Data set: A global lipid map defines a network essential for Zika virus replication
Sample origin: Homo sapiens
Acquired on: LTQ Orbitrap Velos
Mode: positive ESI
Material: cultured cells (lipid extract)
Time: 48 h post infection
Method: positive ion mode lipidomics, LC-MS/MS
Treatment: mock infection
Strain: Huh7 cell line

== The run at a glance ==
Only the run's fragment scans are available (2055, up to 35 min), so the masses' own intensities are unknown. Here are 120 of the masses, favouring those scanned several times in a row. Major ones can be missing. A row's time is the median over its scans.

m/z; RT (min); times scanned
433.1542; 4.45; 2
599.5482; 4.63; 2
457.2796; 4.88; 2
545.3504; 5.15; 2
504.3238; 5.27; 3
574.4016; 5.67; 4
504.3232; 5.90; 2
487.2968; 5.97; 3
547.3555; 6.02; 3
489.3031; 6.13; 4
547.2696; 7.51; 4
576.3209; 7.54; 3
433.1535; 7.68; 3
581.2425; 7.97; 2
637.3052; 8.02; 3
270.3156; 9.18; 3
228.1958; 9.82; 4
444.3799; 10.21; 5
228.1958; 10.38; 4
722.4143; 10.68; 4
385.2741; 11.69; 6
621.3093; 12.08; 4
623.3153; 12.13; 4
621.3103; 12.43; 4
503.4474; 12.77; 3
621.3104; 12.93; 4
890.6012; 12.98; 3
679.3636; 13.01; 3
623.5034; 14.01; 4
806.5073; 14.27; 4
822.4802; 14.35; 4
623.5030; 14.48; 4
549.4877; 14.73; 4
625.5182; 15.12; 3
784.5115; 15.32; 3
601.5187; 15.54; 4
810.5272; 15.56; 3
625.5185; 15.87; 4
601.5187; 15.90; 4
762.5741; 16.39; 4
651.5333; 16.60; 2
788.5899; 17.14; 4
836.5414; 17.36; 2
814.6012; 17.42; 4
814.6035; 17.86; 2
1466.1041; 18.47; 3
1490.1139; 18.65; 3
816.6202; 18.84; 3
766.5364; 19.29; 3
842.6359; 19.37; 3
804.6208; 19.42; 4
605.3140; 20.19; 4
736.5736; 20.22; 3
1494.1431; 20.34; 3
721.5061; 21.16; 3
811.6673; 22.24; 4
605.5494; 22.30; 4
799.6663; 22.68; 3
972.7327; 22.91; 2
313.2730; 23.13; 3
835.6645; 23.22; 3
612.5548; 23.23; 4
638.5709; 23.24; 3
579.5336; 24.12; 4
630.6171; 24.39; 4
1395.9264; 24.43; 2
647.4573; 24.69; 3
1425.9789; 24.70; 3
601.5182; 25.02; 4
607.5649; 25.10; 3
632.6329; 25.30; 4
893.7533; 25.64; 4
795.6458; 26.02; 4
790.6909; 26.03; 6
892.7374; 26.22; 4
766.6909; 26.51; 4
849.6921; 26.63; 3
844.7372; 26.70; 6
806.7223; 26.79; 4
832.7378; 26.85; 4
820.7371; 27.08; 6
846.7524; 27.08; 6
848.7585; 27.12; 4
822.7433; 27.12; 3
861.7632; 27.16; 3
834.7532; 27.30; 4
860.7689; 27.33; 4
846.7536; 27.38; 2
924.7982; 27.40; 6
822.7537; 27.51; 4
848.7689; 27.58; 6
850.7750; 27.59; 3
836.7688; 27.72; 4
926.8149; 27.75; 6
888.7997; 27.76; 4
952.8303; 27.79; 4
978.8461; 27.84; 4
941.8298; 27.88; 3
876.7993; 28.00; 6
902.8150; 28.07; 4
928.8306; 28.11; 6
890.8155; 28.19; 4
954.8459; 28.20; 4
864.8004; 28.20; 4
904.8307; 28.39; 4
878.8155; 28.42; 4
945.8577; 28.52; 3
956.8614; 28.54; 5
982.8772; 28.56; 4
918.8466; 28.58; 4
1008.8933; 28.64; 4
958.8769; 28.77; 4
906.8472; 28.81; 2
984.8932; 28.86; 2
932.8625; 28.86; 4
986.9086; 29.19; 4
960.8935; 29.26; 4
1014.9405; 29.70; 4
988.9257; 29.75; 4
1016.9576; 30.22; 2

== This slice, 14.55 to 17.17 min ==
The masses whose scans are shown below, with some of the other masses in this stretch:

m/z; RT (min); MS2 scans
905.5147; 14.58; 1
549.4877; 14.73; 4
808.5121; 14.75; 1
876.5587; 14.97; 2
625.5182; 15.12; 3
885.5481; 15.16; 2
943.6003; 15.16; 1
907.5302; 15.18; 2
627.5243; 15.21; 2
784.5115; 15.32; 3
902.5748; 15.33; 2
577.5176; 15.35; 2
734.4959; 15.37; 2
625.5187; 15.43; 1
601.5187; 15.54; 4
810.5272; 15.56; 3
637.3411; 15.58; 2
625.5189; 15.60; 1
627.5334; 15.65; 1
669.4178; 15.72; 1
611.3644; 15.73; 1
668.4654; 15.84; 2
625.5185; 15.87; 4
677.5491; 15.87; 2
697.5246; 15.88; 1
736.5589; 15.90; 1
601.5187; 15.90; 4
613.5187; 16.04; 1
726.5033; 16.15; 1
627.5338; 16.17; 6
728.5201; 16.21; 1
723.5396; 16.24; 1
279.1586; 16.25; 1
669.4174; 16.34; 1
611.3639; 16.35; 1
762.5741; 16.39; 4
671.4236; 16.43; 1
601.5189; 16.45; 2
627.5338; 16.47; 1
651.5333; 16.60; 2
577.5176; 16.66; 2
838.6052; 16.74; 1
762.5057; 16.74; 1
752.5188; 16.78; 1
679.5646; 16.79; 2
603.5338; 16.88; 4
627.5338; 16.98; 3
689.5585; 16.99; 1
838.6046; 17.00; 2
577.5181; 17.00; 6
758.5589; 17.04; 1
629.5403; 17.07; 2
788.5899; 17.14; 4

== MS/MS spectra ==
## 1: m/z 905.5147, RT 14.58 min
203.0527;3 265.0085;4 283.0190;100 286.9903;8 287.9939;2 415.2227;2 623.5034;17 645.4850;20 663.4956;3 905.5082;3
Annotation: Lipid PI 38:6 (C47H79O13P, [M+Na]+); chains and positions are not fixed. Confidence 0.98.
Fragment ions: m/z 905.5082 C47H79NaO13P+ (precursor); m/z 283.0190 C6H13NaO9P+; m/z 265.0085 C6H11NaO8P+

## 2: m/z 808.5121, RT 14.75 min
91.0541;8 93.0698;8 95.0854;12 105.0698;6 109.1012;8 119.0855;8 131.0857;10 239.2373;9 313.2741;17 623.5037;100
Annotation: [M+H]+ of PS 38:6, C44H74NO10P (rule-based lipid annotation).
Fragment ions: m/z 313.2741 C19H37O3+; m/z 239.2373 C16H31O+; m/z 131.0857 C10H11+; m/z 119.0855 C9H11+; m/z 109.1012 C8H13+; m/z 105.0698 C8H9+; m/z 95.0854 C7H11+; m/z 93.0698 C7H9+; m/z 91.0541 C7H7+

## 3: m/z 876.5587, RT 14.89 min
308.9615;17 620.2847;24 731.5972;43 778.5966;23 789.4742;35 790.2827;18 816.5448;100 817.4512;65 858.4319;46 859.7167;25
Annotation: Tentative composition C45H83NO13P+.

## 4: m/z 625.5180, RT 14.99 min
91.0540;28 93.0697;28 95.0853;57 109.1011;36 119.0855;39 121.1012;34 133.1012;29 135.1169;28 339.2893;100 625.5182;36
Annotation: Likely formula C41H70O5 ([M+H-H2O]+, ion C41H69O4+). Confidence 0.98. Likely class: Glycerolipids.
Fragment ions: m/z 625.5182 C41H69O4+ (precursor); m/z 339.2893 C21H39O3+; m/z 135.1169 C10H15+; m/z 133.1012 C10H13+; m/z 121.1012 C9H13+; m/z 119.0855 C9H11+; m/z 109.1011 C8H13+; m/z 95.0853 C7H11+; m/z 93.0697 C7H9+; m/z 91.0540 C7H7+

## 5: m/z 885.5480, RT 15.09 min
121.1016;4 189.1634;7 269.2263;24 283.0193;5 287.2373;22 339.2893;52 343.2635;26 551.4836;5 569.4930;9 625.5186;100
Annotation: Likely formula C47H81O13P ([M+H]+, ion C47H82O13P+). Confidence 0.96. Likely class: Glycerophospholipids.
Fragment ions: m/z 569.4930 C38H65O3+; m/z 551.4836 C38H63O2+; m/z 343.2635 C23H35O2+; m/z 339.2893 C21H39O3+; m/z 287.2373 C20H31O+; m/z 269.2263 C20H29+; m/z 189.1634 C14H21+; m/z 121.1016 C9H13+

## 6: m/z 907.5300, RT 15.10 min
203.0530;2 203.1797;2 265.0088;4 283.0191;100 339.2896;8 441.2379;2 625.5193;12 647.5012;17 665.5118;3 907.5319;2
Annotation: Appears at about the same time as scan 5, and the two masses fit one molecule, C47H81O13P, as [M+H]+ there and [M+Na]+ here. That would make the ion C47H81NaO13P+.
Fragment ions: m/z 907.5319 C47H81NaO13P+ (precursor); m/z 339.2896 C21H39O3+; m/z 283.0191 C6H13NaO9P+; m/z 265.0088 C6H11NaO8P+

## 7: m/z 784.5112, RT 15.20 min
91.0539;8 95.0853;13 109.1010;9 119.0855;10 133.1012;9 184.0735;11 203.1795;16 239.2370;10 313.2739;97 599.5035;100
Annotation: [M+H]+ of PS 36:4, C42H74NO10P (rule-based lipid annotation).
Fragment ions: m/z 599.5035 C39H67O4+; m/z 313.2739 C19H37O3+; m/z 239.2370 C16H31O+; m/z 203.1795 C15H23+; m/z 133.1012 C10H13+; m/z 119.0855 C9H11+; m/z 109.1010 C8H13+; m/z 95.0853 C7H11+; m/z 91.0539 C7H7+

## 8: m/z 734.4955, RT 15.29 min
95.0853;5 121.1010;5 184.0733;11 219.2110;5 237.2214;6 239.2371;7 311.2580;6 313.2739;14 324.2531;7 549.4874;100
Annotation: PS 32:1, C38H72NO10P, [M+H]+; phosphatidylserine by its class-specific fragments.
Fragment ions: m/z 549.4874 C35H65O4+; m/z 324.2531 C19H34NO3+; m/z 313.2739 C19H37O3+; m/z 311.2580 C19H35O3+; m/z 239.2371 C16H31O+; m/z 237.2214 C16H29O+; m/z 219.2110 C16H27+; m/z 121.1010 C9H13+; m/z 95.0853 C7H11+

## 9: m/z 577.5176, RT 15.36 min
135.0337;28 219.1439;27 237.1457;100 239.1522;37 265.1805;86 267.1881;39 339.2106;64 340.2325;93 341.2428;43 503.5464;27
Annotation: Ion formula C37H69O4+; adduct and structure open. A better scan would help confirm this.

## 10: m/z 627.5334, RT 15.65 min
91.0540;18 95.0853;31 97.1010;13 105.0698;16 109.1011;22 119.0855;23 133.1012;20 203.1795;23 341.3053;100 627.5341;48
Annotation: Likely formula C41H72O5 ([M+H-H2O]+, ion C41H71O4+). Confidence 0.95. Likely class: Glycerolipids.
Fragment ions: m/z 627.5341 C41H71O4+ (precursor); m/z 341.3053 C21H41O3+; m/z 203.1795 C15H23+; m/z 133.1012 C10H13+; m/z 119.0855 C9H11+; m/z 109.1011 C8H13+; m/z 105.0698 C8H9+; m/z 97.1010 C7H13+; m/z 95.0853 C7H11+; m/z 91.0540 C7H7+

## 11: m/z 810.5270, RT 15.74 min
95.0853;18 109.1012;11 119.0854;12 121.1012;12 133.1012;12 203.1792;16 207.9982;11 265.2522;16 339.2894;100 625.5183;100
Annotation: PS 38:5, C44H76NO10P, [M+H]+; phosphatidylserine by its class-specific fragments. Sum composition; the individual chains are not resolved.
Fragment ions: m/z 339.2894 C21H39O3+; m/z 265.2522 C18H33O+; m/z 203.1792 C15H23+; m/z 133.1012 C10H13+; m/z 121.1012 C9H13+; m/z 119.0854 C9H11+; m/z 109.1012 C8H13+; m/z 95.0853 C7H11+

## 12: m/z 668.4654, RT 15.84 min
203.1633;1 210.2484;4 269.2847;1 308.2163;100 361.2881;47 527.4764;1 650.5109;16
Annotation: Ion formula C37H67NO7P+; adduct and structure open. A better scan would help confirm this.

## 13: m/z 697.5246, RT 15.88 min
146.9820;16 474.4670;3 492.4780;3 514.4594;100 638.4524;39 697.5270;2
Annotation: Lipid SM 32:1;O2 (C37H75N2O6P, [M+Na]+); chains and positions are not fixed. Confidence 0.97.
Fragment ions: m/z 697.5270 C37H75N2NaO6P+ (precursor); m/z 638.4524 C34H66NNaO6P+ loss of C3H9N; m/z 514.4594 C32H61NNaO2+; m/z 146.9820 C2H5NaO4P+

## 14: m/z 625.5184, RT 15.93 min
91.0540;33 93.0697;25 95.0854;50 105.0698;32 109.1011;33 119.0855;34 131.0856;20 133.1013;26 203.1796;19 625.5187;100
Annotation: Likely formula C41H70O5 ([M+H-H2O]+, ion C41H69O4+). Confidence 0.97. Likely class: Glycerolipids.
Fragment ions: m/z 625.5187 C41H69O4+ (precursor); m/z 203.1796 C15H23+; m/z 133.1013 C10H13+; m/z 131.0856 C10H11+; m/z 119.0855 C9H11+; m/z 109.1011 C8H13+; m/z 105.0698 C8H9+; m/z 95.0854 C7H11+; m/z 93.0697 C7H9+; m/z 91.0540 C7H7+

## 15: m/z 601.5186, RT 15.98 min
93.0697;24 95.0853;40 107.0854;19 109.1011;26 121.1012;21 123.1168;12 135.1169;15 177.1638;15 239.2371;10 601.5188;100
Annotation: Likely formula C39H70O5 ([M+H-H2O]+, ion C39H69O4+). Confidence 0.96. Likely class: Glycerolipids.
Fragment ions: m/z 601.5188 C39H69O4+ (precursor); m/z 239.2371 C16H31O+; m/z 177.1638 C13H21+; m/z 135.1169 C10H15+; m/z 123.1168 C9H15+; m/z 121.1012 C9H13+; m/z 109.1011 C8H13+; m/z 107.0854 C8H11+; m/z 95.0853 C7H11+; m/z 93.0697 C7H9+

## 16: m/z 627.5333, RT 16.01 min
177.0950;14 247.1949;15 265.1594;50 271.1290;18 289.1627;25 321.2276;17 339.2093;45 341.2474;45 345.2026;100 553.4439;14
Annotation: Ion formula C41H71O4+; adduct and structure open. A better scan would help confirm this.

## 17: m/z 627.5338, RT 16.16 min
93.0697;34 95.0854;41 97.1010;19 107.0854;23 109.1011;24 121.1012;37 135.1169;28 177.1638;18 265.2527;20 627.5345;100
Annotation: Likely formula C41H72O5 ([M+H-H2O]+, ion C41H71O4+). Confidence 0.99. Likely class: Glycerolipids.
Fragment ions: m/z 627.5345 C41H71O4+ (precursor); m/z 265.2527 C18H33O+; m/z 177.1638 C13H21+; m/z 135.1169 C10H15+; m/z 121.1012 C9H13+; m/z 109.1011 C8H13+; m/z 107.0854 C8H11+; m/z 97.1010 C7H13+; m/z 95.0854 C7H11+; m/z 93.0697 C7H9+

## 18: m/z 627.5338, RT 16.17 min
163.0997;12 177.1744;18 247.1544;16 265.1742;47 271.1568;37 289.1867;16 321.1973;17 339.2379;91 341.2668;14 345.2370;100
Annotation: Ion formula C41H71O4+; adduct and structure open. A better scan would help confirm this. Some main peaks are unassigned, so the spectrum may be mixed.

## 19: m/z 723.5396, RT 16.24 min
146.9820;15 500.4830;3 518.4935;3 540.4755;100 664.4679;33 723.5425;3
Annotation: Lipid SM 34:2;O2 (C39H77N2O6P, [M+Na]+); chains and positions are not fixed. Confidence 0.99.
Fragment ions: m/z 723.5425 C39H77N2NaO6P+ (precursor); m/z 664.4679 C36H68NNaO6P+ loss of C3H9N; m/z 146.9820 C2H5NaO4P+

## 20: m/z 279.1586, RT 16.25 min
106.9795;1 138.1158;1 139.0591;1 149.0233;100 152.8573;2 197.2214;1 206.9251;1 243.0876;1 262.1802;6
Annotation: Likely formula C16H22O4 ([M+H]+, ion C16H23O4+). Confidence 0.93. Likely class: Benzene and substituted derivatives.
Possible structures for C16H22O4 [M+H]+ (probability): Diisobutyl phthalate, CC(C)COC(=O)c1ccccc1C(=O)OCC(C)C 0.29; Dibutyl phthalate, CCCCOC(=O)c1ccccc1C(=O)OCCCC 0.07; Octyl hydrogen phthalate, CCCCCCCCOC(=O)c1ccccc1C(=O)O 0.06; none of these 0.58
Fragment ions: m/z 149.0233 C8H5O3+

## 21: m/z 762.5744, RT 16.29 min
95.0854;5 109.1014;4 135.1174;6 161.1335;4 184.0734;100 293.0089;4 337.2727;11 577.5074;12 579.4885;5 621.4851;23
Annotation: Low-mass fragments fit 135.1174 C10H15+, 95.0854 C7H11+. No confident formula. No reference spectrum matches.

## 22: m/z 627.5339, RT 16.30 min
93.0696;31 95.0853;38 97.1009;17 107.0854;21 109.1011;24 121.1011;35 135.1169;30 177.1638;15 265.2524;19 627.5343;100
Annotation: Likely formula C41H72O5 ([M+H-H2O]+, ion C41H71O4+). Confidence 0.99. Likely class: Glycerolipids.
Fragment ions: m/z 627.5343 C41H71O4+ (precursor); m/z 265.2524 C18H33O+; m/z 177.1638 C13H21+; m/z 135.1169 C10H15+; m/z 121.1011 C9H13+; m/z 109.1011 C8H13+; m/z 107.0854 C8H11+; m/z 97.1009 C7H13+; m/z 95.0853 C7H11+; m/z 93.0696 C7H9+

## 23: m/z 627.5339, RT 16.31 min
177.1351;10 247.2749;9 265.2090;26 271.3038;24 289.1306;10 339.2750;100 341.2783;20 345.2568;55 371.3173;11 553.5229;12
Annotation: Ion formula C41H71O4+; adduct and structure open. A better scan would help confirm this. Some main peaks are unassigned, so the spectrum may be mixed.

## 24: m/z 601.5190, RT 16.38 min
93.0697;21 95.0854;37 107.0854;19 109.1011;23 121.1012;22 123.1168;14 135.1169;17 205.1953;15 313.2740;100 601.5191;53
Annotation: Tentative composition C39H69O4+.
Fragment ions: m/z 601.5191 C39H69O4+ (precursor); m/z 313.2740 C19H37O3+; m/z 205.1953 C15H25+; m/z 135.1169 C10H15+; m/z 123.1168 C9H15+; m/z 121.1012 C9H13+; m/z 109.1011 C8H13+; m/z 107.0854 C8H11+; m/z 95.0854 C7H11+; m/z 93.0697 C7H9+

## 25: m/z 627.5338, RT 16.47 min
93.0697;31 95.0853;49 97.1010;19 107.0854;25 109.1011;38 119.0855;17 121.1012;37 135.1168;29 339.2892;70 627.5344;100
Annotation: Likely formula C41H72O5 ([M+H-H2O]+, ion C41H71O4+). Confidence 0.96. Likely class: Glycerolipids.
Fragment ions: m/z 627.5344 C41H71O4+ (precursor); m/z 339.2892 C21H39O3+; m/z 135.1168 C10H15+; m/z 121.1012 C9H13+; m/z 119.0855 C9H11+; m/z 109.1011 C8H13+; m/z 107.0854 C8H11+; m/z 97.1010 C7H13+; m/z 95.0853 C7H11+; m/z 93.0697 C7H9+

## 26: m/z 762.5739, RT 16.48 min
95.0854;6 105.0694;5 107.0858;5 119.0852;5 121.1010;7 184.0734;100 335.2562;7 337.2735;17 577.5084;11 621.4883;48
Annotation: Low-mass fragments fit 121.1010 C9H13+, 119.0852 C9H11+, 105.0694 C8H9+, 95.0854 C7H11+. No confident formula. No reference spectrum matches.

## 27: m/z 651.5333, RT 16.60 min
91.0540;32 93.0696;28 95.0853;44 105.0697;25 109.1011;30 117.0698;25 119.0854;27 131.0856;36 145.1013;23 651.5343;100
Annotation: Likely formula C43H72O5 ([M+H-H2O]+, ion C43H71O4+). Confidence 0.95. Likely class: Glycerolipids.
Fragment ions: m/z 651.5343 C43H71O4+ (precursor); m/z 145.1013 C11H13+; m/z 131.0856 C10H11+; m/z 119.0854 C9H11+; m/z 117.0698 C9H9+; m/z 109.1011 C8H13+; m/z 105.0697 C8H9+; m/z 95.0853 C7H11+; m/z 93.0696 C7H9+; m/z 91.0540 C7H7+

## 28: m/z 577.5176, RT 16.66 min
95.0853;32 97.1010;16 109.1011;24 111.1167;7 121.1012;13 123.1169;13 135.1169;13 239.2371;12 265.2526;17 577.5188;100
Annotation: Ion formula C37H69O4+; adduct and structure open. Confidence 1.00. Likely class: Glycerolipids.
Fragment ions: m/z 577.5188 C37H69O4+ (precursor); m/z 265.2526 C18H33O+; m/z 239.2371 C16H31O+; m/z 135.1169 C10H15+; m/z 123.1169 C9H15+; m/z 121.1012 C9H13+; m/z 111.1167 C8H15+; m/z 109.1011 C8H13+; m/z 97.1010 C7H13+; m/z 95.0853 C7H11+

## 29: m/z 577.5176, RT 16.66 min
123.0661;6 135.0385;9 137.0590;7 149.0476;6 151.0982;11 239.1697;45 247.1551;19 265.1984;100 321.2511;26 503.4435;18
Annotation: Ion formula C37H69O4+; adduct and structure open. A better scan would help confirm this. Some main peaks are unassigned, so the spectrum may be mixed.

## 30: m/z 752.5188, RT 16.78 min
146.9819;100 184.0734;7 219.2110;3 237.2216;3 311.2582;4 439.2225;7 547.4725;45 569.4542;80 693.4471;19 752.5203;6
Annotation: Likely formula C40H76NO8P ([M+Na]+, ion C40H76NNaO8P+). Confidence 0.98. Likely class: Glycerophospholipids.
Fragment ions: m/z 752.5203 C40H76NNaO8P+ (precursor); m/z 693.4471 C37H67NaO8P+ loss of C3H9N; m/z 547.4725 C35H63O4+; m/z 439.2225 C21H37NaO6P+; m/z 311.2582 C19H35O3+; m/z 146.9819 C2H5NaO4P+

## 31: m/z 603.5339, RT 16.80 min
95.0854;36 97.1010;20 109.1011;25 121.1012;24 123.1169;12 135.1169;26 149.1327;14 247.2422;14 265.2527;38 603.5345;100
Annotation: Likely formula C39H72O5 ([M+H-H2O]+, ion C39H71O4+). Confidence 0.96. Likely class: Glycerolipids.
Fragment ions: m/z 603.5345 C39H71O4+ (precursor); m/z 265.2527 C18H33O+; m/z 247.2422 C18H31+; m/z 149.1327 C11H17+; m/z 135.1169 C10H15+; m/z 123.1169 C9H15+; m/z 121.1012 C9H13+; m/z 109.1011 C8H13+; m/z 97.1010 C7H13+; m/z 95.0854 C7H11+

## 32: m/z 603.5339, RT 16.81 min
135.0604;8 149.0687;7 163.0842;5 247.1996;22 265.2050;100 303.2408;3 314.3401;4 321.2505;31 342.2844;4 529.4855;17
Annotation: Ion formula C39H71O4+; adduct and structure open. A better scan would help confirm this. Some main peaks are unassigned, so the spectrum may be mixed.

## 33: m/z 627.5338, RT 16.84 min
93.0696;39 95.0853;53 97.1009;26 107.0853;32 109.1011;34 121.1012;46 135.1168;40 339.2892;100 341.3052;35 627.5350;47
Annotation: Likely formula C41H72O5 ([M+H-H2O]+, ion C41H71O4+). Confidence 0.94. Likely class: Glycerolipids.
Fragment ions: m/z 627.5350 C41H71O4+ (precursor); m/z 341.3052 C21H41O3+; m/z 339.2892 C21H39O3+; m/z 135.1168 C10H15+; m/z 121.1012 C9H13+; m/z 109.1011 C8H13+; m/z 107.0853 C8H11+; m/z 97.1009 C7H13+; m/z 95.0853 C7H11+; m/z 93.0696 C7H9+

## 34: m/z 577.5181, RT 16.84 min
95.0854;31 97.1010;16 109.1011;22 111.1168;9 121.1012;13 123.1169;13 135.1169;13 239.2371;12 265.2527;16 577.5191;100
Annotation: Ion formula C37H69O4+; adduct and structure open. Confidence 1.00. Likely class: Glycerolipids.
Fragment ions: m/z 577.5191 C37H69O4+ (precursor); m/z 265.2527 C18H33O+; m/z 239.2371 C16H31O+; m/z 135.1169 C10H15+; m/z 123.1169 C9H15+; m/z 121.1012 C9H13+; m/z 111.1168 C8H15+; m/z 109.1011 C8H13+; m/z 97.1010 C7H13+; m/z 95.0854 C7H11+

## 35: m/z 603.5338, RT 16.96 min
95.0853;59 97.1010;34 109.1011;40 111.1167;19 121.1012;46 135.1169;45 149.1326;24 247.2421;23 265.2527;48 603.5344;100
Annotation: Likely formula C39H72O5 ([M+H-H2O]+, ion C39H71O4+). Confidence 0.96. Likely class: Glycerolipids.
Fragment ions: m/z 603.5344 C39H71O4+ (precursor); m/z 265.2527 C18H33O+; m/z 247.2421 C18H31+; m/z 149.1326 C11H17+; m/z 135.1169 C10H15+; m/z 121.1012 C9H13+; m/z 111.1167 C8H15+; m/z 109.1011 C8H13+; m/z 97.1010 C7H13+; m/z 95.0853 C7H11+

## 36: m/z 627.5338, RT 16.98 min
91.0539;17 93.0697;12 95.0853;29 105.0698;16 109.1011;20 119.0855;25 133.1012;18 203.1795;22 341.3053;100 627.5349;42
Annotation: Tentative composition C41H71O4+.
Fragment ions: m/z 627.5349 C41H71O4+ (precursor); m/z 341.3053 C21H41O3+; m/z 203.1795 C15H23+; m/z 133.1012 C10H13+; m/z 119.0855 C9H11+; m/z 109.1011 C8H13+; m/z 105.0698 C8H9+; m/z 95.0853 C7H11+; m/z 93.0697 C7H9+; m/z 91.0539 C7H7+

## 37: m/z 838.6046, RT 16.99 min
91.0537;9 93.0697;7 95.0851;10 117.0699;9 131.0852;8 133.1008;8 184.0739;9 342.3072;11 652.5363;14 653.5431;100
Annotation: Low-mass fragments fit 133.1008 C10H13+, 131.0852 C10H11+, 117.0699 C9H9+, 95.0851 C7H11+, 93.0697 C7H9+, 91.0537 C7H7+. No confident formula. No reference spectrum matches.

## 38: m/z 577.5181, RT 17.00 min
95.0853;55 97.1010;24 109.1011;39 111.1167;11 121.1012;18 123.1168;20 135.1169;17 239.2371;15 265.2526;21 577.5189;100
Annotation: Ion formula C37H69O4+; adduct and structure open. Confidence 1.00. Likely class: Glycerolipids.
Fragment ions: m/z 577.5189 C37H69O4+ (precursor); m/z 265.2526 C18H33O+; m/z 239.2371 C16H31O+; m/z 135.1169 C10H15+; m/z 123.1168 C9H15+; m/z 121.1012 C9H13+; m/z 111.1167 C8H15+; m/z 109.1011 C8H13+; m/z 97.1010 C7H13+; m/z 95.0853 C7H11+

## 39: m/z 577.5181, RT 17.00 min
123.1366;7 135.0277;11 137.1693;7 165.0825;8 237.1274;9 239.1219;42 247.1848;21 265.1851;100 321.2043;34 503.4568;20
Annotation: Ion formula C37H69O4+; adduct and structure open. A better scan would help confirm this.

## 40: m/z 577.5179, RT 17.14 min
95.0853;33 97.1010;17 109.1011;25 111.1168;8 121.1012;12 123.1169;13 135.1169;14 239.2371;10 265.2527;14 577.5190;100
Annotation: Ion formula C37H69O4+; adduct and structure open. Confidence 1.00. Likely class: Glycerolipids.
Fragment ions: m/z 577.5190 C37H69O4+ (precursor); m/z 265.2527 C18H33O+; m/z 239.2371 C16H31O+; m/z 135.1169 C10H15+; m/z 123.1169 C9H15+; m/z 121.1012 C9H13+; m/z 111.1168 C8H15+; m/z 109.1011 C8H13+; m/z 97.1010 C7H13+; m/z 95.0853 C7H11+

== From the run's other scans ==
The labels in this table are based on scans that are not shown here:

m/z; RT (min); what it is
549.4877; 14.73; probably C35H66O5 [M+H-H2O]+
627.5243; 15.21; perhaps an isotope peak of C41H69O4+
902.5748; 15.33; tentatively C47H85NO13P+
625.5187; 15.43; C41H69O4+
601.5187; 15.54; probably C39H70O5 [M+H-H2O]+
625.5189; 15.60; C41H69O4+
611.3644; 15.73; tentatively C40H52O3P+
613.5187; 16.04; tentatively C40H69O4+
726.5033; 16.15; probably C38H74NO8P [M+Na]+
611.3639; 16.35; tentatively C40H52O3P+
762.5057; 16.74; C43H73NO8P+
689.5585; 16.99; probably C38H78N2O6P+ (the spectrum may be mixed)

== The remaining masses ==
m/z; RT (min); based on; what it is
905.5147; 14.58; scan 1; PI 38:6, C47H79O13P [M+Na]+
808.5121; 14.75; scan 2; PS 38:6, C44H74NO10P [M+H]+
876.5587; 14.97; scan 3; tentatively C45H83NO13P+
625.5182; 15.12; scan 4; probably C41H70O5 [M+H-H2O]+
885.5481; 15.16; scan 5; probably C47H81O13P [M+H]+
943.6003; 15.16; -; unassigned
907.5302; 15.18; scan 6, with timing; probably [M+Na]+ of the molecule that gives 885.5481 (C47H81O13P)
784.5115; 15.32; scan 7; PS 36:4, C42H74NO10P [M+H]+
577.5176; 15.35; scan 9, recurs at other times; probably C37H69O4+ (perhaps background, or a peak's tail)
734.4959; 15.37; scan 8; PS 32:1, C38H72NO10P [M+H]+
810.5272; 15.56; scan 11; PS 38:5, C44H76NO10P [M+H]+
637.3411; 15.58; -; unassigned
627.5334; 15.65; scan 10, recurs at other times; probably C41H72O5 [M+H-H2O]+ (perhaps background, or a peak's tail)
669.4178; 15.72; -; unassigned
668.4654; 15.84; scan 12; probably C37H67NO7P+
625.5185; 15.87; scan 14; probably C41H70O5 [M+H-H2O]+
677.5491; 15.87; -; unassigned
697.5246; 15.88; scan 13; SM 32:1;O2, C37H75N2O6P [M+Na]+
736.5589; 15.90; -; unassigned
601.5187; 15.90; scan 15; probably C39H70O5 [M+H-H2O]+
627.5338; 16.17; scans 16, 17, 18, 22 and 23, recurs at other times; probably C41H72O5 [M+H-H2O]+ (perhaps background, or a peak's tail)
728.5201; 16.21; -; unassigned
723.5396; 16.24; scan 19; SM 34:2;O2, C39H77N2O6P [M+Na]+
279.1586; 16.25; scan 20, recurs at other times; probably C16H22O4 [M+H]+ (perhaps background, or a peak's tail)
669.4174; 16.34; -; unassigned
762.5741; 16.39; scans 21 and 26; unassigned
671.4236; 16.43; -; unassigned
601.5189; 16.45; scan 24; tentatively C39H69O4+
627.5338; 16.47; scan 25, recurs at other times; probably C41H72O5 [M+H-H2O]+ (perhaps background, or a peak's tail)
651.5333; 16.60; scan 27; probably C43H72O5 [M+H-H2O]+
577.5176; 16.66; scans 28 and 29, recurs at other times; C37H69O4+ (perhaps background, or a peak's tail)
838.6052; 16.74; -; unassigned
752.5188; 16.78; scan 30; probably C40H76NO8P [M+Na]+
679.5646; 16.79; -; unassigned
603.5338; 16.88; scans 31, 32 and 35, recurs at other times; probably C39H72O5 [M+H-H2O]+ (perhaps background, or a peak's tail)
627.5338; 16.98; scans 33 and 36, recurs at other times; probably C41H72O5 [M+H-H2O]+ (perhaps background, or a peak's tail)
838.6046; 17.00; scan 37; unassigned
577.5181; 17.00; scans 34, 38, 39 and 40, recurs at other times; C37H69O4+ (perhaps background, or a peak's tail)
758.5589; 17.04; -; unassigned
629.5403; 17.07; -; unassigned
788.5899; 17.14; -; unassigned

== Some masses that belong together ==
- At 15.16 min, 2 masses probably come from one molecule, C47H81O13P: 885.5481 [M+H]+ and 907.5302 [M+Na]+.